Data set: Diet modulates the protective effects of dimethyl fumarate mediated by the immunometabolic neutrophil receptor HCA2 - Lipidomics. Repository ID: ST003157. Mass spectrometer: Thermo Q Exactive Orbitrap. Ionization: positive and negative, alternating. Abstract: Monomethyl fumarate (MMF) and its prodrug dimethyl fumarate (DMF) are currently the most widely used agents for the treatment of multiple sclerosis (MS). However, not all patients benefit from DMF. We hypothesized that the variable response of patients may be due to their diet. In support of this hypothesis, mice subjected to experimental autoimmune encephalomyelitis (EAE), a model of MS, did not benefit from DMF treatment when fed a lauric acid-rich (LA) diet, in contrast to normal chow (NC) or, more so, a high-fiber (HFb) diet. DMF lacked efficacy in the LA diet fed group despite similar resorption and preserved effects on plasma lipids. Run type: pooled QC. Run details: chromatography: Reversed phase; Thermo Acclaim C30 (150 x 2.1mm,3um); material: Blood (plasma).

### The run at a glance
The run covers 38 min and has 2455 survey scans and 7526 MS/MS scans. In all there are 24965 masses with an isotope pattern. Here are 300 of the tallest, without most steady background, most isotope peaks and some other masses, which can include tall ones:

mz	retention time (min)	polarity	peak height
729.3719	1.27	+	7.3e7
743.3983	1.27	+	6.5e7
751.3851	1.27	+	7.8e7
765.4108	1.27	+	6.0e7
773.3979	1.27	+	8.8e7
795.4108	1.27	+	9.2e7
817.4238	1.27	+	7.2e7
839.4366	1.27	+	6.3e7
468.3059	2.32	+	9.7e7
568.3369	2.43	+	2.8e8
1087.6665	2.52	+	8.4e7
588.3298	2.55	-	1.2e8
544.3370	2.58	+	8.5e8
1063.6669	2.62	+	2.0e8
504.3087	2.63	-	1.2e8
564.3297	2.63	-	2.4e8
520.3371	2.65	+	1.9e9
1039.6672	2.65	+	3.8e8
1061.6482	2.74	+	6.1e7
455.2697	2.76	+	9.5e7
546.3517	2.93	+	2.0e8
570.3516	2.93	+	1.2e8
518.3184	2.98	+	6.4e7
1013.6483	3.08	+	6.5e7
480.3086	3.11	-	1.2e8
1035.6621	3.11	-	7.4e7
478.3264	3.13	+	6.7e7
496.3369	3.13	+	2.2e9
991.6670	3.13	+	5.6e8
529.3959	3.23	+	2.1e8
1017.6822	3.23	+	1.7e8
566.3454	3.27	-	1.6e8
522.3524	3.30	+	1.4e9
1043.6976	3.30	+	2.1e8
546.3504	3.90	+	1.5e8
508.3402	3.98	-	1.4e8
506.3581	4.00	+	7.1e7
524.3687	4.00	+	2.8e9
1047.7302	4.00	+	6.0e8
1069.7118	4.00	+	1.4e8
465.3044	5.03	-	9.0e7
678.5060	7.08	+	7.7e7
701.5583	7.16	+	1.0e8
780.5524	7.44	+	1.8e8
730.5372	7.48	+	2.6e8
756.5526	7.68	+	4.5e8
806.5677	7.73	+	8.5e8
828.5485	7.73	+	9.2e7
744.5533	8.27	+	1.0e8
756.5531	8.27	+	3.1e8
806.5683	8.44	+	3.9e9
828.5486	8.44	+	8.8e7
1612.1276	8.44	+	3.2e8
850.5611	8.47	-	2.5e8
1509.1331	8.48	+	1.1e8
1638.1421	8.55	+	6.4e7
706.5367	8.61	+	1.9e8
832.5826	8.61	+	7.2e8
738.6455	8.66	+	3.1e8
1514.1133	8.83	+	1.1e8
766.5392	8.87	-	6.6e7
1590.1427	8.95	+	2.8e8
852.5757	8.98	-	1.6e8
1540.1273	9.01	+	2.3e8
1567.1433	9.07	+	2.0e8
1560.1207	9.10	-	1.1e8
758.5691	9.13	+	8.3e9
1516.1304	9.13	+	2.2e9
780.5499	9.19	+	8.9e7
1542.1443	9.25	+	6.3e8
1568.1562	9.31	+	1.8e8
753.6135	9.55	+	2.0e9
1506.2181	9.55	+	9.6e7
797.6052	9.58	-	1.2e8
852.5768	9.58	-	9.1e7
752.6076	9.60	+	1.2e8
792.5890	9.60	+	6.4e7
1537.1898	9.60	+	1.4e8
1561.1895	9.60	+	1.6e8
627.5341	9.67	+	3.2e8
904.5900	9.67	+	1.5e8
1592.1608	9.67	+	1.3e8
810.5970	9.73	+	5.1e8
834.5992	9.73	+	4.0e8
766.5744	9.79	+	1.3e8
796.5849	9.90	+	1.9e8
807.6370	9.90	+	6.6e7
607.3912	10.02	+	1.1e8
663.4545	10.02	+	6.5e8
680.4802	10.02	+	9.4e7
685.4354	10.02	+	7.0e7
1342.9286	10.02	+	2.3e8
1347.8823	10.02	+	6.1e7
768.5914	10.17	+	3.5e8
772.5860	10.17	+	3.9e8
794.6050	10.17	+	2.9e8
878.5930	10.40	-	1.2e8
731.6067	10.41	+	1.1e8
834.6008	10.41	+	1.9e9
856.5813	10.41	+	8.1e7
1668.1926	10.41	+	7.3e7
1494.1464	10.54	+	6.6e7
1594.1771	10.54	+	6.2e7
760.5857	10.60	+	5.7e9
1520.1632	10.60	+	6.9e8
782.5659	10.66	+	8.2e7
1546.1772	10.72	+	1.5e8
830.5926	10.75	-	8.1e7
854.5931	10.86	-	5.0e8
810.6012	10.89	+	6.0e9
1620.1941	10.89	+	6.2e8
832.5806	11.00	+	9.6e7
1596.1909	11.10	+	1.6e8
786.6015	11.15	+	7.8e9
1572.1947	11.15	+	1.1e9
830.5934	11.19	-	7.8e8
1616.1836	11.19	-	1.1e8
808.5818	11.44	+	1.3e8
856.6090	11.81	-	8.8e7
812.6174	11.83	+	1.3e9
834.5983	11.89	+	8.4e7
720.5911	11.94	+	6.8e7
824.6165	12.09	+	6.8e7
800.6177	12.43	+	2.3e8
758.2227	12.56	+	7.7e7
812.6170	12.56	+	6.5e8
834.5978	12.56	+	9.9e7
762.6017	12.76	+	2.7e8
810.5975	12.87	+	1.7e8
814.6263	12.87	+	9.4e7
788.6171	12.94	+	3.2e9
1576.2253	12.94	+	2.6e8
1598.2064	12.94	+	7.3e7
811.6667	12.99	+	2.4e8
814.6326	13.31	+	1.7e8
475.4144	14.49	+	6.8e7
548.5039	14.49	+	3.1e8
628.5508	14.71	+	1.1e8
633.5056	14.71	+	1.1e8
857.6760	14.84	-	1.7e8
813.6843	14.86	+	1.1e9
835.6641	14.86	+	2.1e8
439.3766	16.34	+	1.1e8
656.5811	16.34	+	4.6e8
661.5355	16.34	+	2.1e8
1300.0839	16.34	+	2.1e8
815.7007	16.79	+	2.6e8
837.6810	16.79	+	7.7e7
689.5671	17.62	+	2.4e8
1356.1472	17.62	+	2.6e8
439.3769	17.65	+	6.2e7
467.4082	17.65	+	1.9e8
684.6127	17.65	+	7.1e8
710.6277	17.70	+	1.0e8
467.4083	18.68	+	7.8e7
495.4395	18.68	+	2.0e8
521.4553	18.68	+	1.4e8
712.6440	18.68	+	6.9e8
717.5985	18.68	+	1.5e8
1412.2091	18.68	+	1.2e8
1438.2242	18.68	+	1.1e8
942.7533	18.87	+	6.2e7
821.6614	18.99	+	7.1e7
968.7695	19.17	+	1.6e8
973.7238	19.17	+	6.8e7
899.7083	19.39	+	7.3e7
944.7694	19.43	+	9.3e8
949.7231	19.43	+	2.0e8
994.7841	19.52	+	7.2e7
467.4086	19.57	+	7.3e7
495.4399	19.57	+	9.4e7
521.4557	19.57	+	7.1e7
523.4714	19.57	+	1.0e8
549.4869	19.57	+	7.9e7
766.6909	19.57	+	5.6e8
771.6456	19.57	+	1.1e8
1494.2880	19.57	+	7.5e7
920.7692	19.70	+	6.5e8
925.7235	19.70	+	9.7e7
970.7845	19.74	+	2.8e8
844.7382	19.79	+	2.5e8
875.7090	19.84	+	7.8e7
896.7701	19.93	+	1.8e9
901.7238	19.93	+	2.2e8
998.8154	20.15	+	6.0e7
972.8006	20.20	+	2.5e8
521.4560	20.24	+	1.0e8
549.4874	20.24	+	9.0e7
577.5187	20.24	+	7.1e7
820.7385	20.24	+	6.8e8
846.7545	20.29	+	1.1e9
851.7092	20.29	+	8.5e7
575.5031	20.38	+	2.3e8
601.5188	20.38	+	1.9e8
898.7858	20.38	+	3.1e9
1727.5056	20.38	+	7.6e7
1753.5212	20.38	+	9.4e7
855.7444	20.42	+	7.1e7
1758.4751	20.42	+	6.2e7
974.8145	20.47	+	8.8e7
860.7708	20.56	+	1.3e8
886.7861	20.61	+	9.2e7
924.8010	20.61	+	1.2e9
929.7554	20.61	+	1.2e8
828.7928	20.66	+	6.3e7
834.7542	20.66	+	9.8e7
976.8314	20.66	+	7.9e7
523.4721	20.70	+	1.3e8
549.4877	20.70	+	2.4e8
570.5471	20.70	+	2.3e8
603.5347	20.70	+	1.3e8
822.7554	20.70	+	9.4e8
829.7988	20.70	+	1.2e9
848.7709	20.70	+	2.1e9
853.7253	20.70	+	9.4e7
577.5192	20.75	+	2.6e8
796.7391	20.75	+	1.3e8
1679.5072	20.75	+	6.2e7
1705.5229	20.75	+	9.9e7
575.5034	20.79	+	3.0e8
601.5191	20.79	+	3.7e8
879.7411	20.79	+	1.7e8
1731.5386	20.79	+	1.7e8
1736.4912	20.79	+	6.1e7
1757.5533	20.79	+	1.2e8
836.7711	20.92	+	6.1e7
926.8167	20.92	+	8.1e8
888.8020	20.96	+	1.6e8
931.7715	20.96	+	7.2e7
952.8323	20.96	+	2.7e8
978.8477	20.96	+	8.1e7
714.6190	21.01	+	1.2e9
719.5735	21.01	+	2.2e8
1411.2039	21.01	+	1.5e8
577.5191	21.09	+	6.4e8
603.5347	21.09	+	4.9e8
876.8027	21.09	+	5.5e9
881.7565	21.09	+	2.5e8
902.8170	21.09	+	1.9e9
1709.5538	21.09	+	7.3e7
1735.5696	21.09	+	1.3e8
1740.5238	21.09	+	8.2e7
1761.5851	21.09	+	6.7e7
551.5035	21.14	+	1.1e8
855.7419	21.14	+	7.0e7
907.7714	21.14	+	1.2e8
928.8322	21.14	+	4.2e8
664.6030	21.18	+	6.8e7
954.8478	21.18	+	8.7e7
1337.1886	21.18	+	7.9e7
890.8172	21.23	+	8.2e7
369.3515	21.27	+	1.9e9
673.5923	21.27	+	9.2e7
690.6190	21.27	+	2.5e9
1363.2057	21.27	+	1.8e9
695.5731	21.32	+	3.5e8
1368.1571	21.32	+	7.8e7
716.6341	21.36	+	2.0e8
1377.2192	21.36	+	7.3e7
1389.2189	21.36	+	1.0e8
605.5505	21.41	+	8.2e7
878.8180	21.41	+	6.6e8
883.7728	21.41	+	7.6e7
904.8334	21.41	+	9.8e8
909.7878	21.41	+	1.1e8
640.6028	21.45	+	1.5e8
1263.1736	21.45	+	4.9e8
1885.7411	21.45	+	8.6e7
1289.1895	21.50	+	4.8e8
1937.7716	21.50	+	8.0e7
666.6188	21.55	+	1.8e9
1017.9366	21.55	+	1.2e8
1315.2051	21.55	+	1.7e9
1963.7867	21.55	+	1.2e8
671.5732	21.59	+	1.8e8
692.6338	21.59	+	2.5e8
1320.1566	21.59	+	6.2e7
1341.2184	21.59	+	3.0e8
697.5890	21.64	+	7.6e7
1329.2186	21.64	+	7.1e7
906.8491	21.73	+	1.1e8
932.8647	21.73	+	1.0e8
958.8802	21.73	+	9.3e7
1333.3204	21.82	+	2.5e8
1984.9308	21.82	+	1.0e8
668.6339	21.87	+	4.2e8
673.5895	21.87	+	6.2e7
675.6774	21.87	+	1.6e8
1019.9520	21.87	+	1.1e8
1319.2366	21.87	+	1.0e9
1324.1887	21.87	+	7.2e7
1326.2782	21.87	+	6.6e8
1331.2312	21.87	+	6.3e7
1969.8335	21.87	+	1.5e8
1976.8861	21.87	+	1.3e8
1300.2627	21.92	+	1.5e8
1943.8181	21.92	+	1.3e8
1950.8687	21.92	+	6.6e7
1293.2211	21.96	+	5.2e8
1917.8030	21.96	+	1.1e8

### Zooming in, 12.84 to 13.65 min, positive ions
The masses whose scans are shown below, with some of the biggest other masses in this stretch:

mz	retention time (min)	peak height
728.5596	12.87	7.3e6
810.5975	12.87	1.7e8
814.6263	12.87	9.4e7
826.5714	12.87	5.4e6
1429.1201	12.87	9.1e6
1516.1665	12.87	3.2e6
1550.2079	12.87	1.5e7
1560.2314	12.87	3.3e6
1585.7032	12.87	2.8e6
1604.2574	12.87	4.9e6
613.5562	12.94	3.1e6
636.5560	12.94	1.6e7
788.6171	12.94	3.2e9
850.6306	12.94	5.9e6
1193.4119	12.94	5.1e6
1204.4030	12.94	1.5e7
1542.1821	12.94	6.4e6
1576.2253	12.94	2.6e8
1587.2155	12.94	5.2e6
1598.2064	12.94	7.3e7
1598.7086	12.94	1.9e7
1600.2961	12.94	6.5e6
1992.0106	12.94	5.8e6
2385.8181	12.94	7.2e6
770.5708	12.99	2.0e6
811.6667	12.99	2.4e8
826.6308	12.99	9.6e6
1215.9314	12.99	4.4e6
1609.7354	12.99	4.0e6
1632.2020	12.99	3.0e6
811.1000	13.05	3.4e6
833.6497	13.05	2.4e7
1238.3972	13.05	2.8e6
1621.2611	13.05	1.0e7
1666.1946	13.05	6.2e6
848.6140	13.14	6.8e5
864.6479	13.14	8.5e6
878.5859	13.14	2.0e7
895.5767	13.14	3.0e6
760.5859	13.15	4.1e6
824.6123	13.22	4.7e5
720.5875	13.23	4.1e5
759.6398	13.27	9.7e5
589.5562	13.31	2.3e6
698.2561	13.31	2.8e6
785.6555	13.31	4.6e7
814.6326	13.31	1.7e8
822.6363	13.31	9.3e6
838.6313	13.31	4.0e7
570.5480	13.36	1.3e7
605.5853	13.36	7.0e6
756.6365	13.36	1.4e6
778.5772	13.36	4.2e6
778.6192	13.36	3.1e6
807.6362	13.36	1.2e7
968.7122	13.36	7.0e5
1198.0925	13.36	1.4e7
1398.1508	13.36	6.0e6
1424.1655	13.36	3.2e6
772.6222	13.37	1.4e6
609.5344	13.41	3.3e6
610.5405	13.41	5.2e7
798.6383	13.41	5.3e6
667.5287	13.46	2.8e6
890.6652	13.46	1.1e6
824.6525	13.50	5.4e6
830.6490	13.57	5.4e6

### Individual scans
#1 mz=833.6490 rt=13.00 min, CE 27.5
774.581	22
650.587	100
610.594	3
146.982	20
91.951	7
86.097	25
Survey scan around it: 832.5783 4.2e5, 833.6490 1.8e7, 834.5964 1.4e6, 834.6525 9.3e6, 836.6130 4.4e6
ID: C47H91N2NaO6P+; most likely C47H91N2O6P as [M+Na]+. No structure assigned.
Peaks:
86.097 = C5H12N+
146.982 = C2H5NaO4P+
774.581 = C44H82NNaO6P+ (loss of C3H9N)

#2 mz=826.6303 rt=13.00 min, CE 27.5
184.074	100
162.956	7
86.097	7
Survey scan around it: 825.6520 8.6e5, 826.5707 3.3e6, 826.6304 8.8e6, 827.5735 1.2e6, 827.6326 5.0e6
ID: Ion formula C47H89NO8P+; adduct and structure open. Likely class: Glycerophospholipids.
Peaks:
86.097 = C5H12N+
184.074 = C5H15NO4P+

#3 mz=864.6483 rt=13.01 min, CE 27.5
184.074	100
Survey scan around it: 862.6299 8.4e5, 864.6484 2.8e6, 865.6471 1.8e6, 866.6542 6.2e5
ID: Level 3: PC 42:5 | C50H90NO8P | [M+H]+. Only the total of carbons and double bonds is known.
Peaks:
184.074 = C5H15NO4P+

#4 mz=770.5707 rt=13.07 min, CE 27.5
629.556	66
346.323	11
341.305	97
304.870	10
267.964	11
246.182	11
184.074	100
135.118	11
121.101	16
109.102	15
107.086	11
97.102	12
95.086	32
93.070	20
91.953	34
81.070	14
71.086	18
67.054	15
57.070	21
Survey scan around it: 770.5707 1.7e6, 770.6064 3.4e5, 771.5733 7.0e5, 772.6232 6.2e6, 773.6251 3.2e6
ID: Ion formula C43H81NO8P+; adduct and structure open.
Peaks:
57.070 = C4H9+
67.054 = C5H7+
71.086 = C5H11+
81.070 = C6H9+
93.070 = C7H9+
95.086 = C7H11+
97.102 = C7H13+
107.086 = C8H11+
109.102 = C8H13+
121.101 = C9H13+
135.118 = C10H15+
184.074 = C5H15NO4P+
341.305 = C21H41O3+
629.556 = C41H73O4+

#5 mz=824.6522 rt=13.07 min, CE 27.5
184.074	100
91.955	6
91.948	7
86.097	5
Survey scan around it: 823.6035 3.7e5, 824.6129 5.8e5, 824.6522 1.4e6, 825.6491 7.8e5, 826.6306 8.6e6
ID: Lipid: PC O-40:4 (C48H90NO7P, [M+H]+).
Peaks:
86.097 = C5H12N+
184.074 = C5H15NO4P+

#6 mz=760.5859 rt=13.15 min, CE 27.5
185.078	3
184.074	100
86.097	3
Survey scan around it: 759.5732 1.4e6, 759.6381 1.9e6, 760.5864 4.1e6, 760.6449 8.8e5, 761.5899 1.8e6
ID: PC 34:1, C42H82NO8P, [M+H]+; phosphatidylcholine by its class-specific fragments. Only the total of carbons and double bonds is known.
Peaks:
184.074 = C5H15NO4P+

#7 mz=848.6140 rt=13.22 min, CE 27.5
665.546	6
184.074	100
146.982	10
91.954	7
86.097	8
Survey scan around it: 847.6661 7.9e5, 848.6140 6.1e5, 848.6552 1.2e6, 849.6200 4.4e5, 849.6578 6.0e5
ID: C49H87NO8P+; most likely C49H86NO8P as [M+H]+. No structure assigned.
Peaks:
86.097 = C5H12N+
184.074 = C5H15NO4P+

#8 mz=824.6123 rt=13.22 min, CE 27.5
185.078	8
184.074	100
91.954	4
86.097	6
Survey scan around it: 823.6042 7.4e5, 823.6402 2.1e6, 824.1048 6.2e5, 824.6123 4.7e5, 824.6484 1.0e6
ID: C47H87NO8P+; most likely C47H86NO8P as [M+H]+. No structure assigned. Likely class: Glycerophospholipids.
Peaks:
86.097 = C5H12N+
184.074 = C5H15NO4P+

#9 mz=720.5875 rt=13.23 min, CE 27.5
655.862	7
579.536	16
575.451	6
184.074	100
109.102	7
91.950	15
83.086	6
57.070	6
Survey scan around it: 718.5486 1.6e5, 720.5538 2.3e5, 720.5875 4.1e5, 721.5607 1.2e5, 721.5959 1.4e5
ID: Lipid: PC O-32:0 (C40H82NO7P, [M+H]+).
Peaks:
57.070 = C4H9+
83.086 = C6H11+
109.102 = C8H13+
184.074 = C5H15NO4P+
579.536 = C37H71O4+

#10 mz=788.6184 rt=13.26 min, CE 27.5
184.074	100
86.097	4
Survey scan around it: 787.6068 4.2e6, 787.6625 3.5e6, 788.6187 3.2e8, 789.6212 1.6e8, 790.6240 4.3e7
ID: C44H87NO8P+; most likely C44H86NO8P as [M+H]+. No structure assigned. Likely class: Glycerophospholipids.
Peaks:
184.074 = C5H15NO4P+

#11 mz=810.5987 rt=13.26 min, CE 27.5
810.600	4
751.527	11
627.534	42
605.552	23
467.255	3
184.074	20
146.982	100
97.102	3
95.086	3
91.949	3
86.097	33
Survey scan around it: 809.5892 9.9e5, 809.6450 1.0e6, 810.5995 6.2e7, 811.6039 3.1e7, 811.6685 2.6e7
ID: Comes out with scan 10, and the two masses fit one molecule, C44H86NO8P, as [M+H]+ there and [M+Na]+ here. [M+Na]+ of PC 36:1, C44H86NO8P. Another ion of the same compound would help confirm this.
Peaks:
86.097 = C5H12N+
146.982 = C2H5NaO4P+
751.527 = C41H77NaO8P+ (loss of C3H9N)
810.600 = C44H86NNaO8P+ (precursor)

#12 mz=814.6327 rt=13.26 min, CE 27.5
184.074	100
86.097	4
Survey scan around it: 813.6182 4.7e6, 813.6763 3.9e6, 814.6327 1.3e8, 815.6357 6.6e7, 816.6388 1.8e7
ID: C46H89NO8P+; most likely C46H88NO8P as [M+H]+. No structure assigned.
Peaks:
184.074 = C5H15NO4P+

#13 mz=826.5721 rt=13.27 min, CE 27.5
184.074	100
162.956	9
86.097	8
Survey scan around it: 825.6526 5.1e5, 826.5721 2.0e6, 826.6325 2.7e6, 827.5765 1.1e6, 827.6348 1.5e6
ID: Elutes with scan 11, and the two masses fit one molecule, C44H86NO8P, as [M+Na]+ there and [M+K]+ here. [M+K]+ of PC 36:1, C44H86NO8P. Another ion of the same compound would help confirm this.
Peaks:
86.097 = C5H12N+
162.956 = C2H5KO4P+

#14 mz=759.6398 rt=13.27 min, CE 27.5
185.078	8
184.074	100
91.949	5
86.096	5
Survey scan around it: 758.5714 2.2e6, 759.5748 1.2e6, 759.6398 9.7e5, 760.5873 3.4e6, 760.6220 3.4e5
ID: [M+H]+ of SM 38:1;O2, C43H87N2O6P.
Peaks:
86.096 = C5H12N+
184.074 = C5H15NO4P+

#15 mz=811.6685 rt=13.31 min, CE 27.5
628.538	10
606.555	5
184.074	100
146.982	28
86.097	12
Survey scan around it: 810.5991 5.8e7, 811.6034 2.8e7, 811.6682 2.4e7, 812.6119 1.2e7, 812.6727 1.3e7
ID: This mass peaks at the same time as that of scan 1, and the two masses fit one molecule, C47H91N2O6P, as [M+Na]+ there and [M+H]+ here. [M+H]+ of SM 42:3;O2, C47H91N2O6P.
Peaks:
86.097 = C5H12N+
184.074 = C5H15NO4P+

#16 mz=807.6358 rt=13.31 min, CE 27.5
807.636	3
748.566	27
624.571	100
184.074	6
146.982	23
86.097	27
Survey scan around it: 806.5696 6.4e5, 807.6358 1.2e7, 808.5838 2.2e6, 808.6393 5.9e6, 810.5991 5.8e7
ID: [M+Na]+ of SM 40:2;O2, C45H89N2O6P.
Peaks:
86.097 = C5H12N+
146.982 = C2H5NaO4P+
748.566 = C42H80NNaO6P+ (loss of C3H9N)
807.636 = C45H89N2NaO6P+ (precursor)

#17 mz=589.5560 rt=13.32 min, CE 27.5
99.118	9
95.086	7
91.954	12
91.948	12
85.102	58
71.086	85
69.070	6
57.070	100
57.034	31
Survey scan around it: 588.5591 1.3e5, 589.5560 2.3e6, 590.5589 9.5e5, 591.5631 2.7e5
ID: Ion formula C39H73O3+; adduct and structure open.
Peaks:
57.034 = C3H5O+
57.070 = C4H9+
69.070 = C5H9+
71.086 = C5H11+
85.102 = C6H13+
95.086 = C7H11+
99.118 = C7H15+

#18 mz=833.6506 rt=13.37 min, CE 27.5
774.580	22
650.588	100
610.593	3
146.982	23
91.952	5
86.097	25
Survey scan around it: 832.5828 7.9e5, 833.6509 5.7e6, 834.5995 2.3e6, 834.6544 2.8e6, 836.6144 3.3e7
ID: Comes out with scan 15, and the two masses fit one molecule, C47H91N2O6P, as [M+H]+ there and [M+Na]+ here. That would make the ion C47H91N2NaO6P+.
Peaks:
86.097 = C5H12N+
146.982 = C2H5NaO4P+
774.580 = C44H82NNaO6P+ (loss of C3H9N)

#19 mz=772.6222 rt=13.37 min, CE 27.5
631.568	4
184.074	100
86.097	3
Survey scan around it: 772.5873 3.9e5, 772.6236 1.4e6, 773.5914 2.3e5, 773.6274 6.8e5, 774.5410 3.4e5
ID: Level 3: PC O-36:2 | C44H86NO7P | [M+H]+.
Peaks:
184.074 = C5H15NO4P+
631.568 = C41H75O4+

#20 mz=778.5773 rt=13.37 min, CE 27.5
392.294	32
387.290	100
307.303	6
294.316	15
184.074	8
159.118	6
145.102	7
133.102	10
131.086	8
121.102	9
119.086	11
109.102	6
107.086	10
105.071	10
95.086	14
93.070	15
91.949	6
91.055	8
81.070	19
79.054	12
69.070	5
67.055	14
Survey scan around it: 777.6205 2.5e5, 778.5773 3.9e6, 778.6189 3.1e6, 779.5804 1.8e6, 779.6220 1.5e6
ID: Ion formula C45H81NO7P+; adduct and structure open.
Peaks:
67.055 = C5H7+
69.070 = C5H9+
79.054 = C6H7+
81.070 = C6H9+
91.055 = C7H7+
93.070 = C7H9+
95.086 = C7H11+
105.071 = C8H9+
107.086 = C8H11+
109.102 = C8H13+
119.086 = C9H11+
121.102 = C9H13+
131.086 = C10H11+
133.102 = C10H13+
145.102 = C11H13+
159.118 = C12H15+
184.074 = C5H15NO4P+
294.316 = C20H40N+
387.290 = C25H39O3+

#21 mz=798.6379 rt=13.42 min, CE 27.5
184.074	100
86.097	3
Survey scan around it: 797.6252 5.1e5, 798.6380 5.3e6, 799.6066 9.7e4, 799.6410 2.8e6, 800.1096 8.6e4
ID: C46H89NO7P+; most likely C46H88NO7P as [M+H]+. No structure assigned.
Peaks:
184.074 = C5H15NO4P+

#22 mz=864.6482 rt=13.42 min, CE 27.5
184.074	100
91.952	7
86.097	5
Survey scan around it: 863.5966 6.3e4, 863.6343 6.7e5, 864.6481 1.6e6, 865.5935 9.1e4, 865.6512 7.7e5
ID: C50H91NO8P+; most likely C50H90NO8P as [M+H]+. No structure assigned. Likely class: Glycerophospholipids.
Peaks:
86.097 = C5H12N+
184.074 = C5H15NO4P+

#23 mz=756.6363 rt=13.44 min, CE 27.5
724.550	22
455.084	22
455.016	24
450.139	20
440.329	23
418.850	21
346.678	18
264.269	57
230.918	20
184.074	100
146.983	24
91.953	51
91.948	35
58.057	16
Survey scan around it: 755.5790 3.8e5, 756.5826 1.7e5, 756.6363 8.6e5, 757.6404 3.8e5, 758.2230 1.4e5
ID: Level 3: HexCer 18:1;O2/20:0 | C44H85NO8 | [M+H]+.
Peaks:
264.269 = C18H34N+

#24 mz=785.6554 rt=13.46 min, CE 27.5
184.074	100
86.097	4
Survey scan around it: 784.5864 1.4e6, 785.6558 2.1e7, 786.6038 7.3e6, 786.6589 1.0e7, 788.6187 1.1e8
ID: Appears at about the same time as scan 16, and together they fit one molecule, C45H89N2O6P, as [M+Na]+ there and [M+H]+ here. Likely the lipid SM 40:2;O2 (C45H89N2O6P, [M+H]+).
Peaks:
184.074 = C5H15NO4P+

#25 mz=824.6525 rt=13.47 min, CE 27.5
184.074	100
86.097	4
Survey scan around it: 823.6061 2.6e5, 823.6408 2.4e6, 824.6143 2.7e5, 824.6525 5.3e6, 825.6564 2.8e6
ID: Level 3: PC O-40:4 | C48H90NO7P | [M+H]+.
Peaks:
86.097 = C5H12N+
184.074 = C5H15NO4P+

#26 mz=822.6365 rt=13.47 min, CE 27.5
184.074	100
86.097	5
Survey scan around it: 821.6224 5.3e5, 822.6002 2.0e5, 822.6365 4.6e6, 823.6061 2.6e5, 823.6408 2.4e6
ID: [M+H]+ of PC O-40:5, C48H88NO7P (rule-based lipid annotation).
Peaks:
86.097 = C5H12N+
184.074 = C5H15NO4P+

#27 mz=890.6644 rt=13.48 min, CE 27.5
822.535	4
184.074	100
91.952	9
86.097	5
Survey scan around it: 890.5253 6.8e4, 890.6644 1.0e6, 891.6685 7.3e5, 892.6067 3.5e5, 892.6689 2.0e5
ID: Fragments are those of a phosphatidylcholine. Mass fits PC 44:6, C52H92NO8P, as [M+H]+.
Peaks:
86.097 = C5H12N+
184.074 = C5H15NO4P+

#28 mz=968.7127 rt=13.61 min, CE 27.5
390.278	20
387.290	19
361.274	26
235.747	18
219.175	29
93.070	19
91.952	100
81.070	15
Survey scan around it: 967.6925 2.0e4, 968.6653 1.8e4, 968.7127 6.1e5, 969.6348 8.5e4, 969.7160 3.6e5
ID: By mass alone: 93.070 C7H9+, 81.070 C6H9+. No confident formula. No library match.

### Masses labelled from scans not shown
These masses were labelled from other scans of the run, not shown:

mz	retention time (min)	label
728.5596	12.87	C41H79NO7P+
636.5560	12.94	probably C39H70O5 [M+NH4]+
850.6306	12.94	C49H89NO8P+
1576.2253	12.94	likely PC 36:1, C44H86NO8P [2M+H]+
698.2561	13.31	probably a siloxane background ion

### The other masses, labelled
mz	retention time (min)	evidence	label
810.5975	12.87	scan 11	likely PC 36:1, C44H86NO8P [M+Na]+
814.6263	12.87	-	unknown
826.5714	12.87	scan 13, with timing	probably [M+K]+ of the molecule that gives 810.5975 (likely PC 36:1)
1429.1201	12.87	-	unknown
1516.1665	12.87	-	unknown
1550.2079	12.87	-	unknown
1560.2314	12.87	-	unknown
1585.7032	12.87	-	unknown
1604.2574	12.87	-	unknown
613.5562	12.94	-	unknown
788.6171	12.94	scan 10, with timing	probably [M+H]+ of the molecule that gives 810.5975 (likely PC 36:1)
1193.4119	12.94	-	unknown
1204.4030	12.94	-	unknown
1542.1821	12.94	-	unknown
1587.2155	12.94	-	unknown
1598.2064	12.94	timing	probably [2M+Na]+ of the molecule that gives 810.5975 (likely PC 36:1)
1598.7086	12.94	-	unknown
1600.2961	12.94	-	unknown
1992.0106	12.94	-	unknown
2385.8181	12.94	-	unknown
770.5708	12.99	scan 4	C43H81NO8P+
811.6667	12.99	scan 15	SM 42:3;O2, C47H91N2O6P [M+H]+
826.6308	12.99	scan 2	C47H89NO8P+
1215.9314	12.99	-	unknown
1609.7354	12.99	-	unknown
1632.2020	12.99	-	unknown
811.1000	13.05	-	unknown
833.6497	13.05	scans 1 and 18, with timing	probably [M+Na]+ of the molecule that gives 811.6667 (SM 42:3;O2)
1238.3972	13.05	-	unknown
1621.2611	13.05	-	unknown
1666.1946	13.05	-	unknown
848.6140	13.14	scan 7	probably C49H86NO8P [M+H]+
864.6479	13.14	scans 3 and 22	PC 42:5, C50H90NO8P [M+H]+
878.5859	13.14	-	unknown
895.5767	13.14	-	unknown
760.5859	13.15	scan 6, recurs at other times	PC 34:1, C42H82NO8P [M+H]+ (perhaps background, or a peak's tail)
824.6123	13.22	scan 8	probably C47H86NO8P [M+H]+
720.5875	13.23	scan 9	PC O-32:0, C40H82NO7P [M+H]+
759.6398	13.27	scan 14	SM 38:1;O2, C43H87N2O6P [M+H]+
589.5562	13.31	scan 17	C39H73O3+
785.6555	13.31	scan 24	likely SM 40:2;O2, C45H89N2O6P [M+H]+
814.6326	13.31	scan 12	probably C46H88NO8P [M+H]+
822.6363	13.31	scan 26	PC O-40:5, C48H88NO7P [M+H]+
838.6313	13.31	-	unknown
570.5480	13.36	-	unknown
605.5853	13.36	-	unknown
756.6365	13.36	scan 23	HexCer 18:1;O2/20:0, C44H85NO8 [M+H]+
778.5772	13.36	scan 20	C45H81NO7P+
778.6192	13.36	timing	probably [M+Na]+ of the molecule that gives 756.6365 (HexCer 18:1;O2/20:0)
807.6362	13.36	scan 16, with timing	probably [M+Na]+ of the molecule that gives 785.6555 (likely SM 40:2;O2)
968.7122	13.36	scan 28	unknown
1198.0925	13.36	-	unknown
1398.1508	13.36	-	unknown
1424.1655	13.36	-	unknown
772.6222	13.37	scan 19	PC O-36:2, C44H86NO7P [M+H]+
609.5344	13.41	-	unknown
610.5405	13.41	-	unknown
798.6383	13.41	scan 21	probably C46H88NO7P [M+H]+
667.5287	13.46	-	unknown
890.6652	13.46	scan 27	PC 44:6, C52H92NO8P [M+H]+
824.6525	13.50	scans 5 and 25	PC O-40:4, C48H90NO7P [M+H]+
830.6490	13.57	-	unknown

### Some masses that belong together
- At 12.87 min, 4 masses probably come from one molecule, likely PC 36:1 (C44H86NO8P): 810.5975 [M+Na]+, 788.6171 [M+H]+, 826.5714 [M+K]+ and 1598.2064 [2M+Na]+.
- At 12.99 min, 2 masses probably come from one molecule, SM 42:3;O2 (C47H91N2O6P): 811.6667 [M+H]+ and 833.6497 [M+Na]+.
- At 13.31 min, 2 masses probably come from one molecule, likely SM 40:2;O2 (C45H89N2O6P): 785.6555 [M+H]+ and 807.6362 [M+Na]+.
- At 13.36 min, 2 masses probably come from one molecule, HexCer 18:1;O2/20:0 (C44H85NO8): 756.6365 [M+H]+ and 778.6192 [M+Na]+.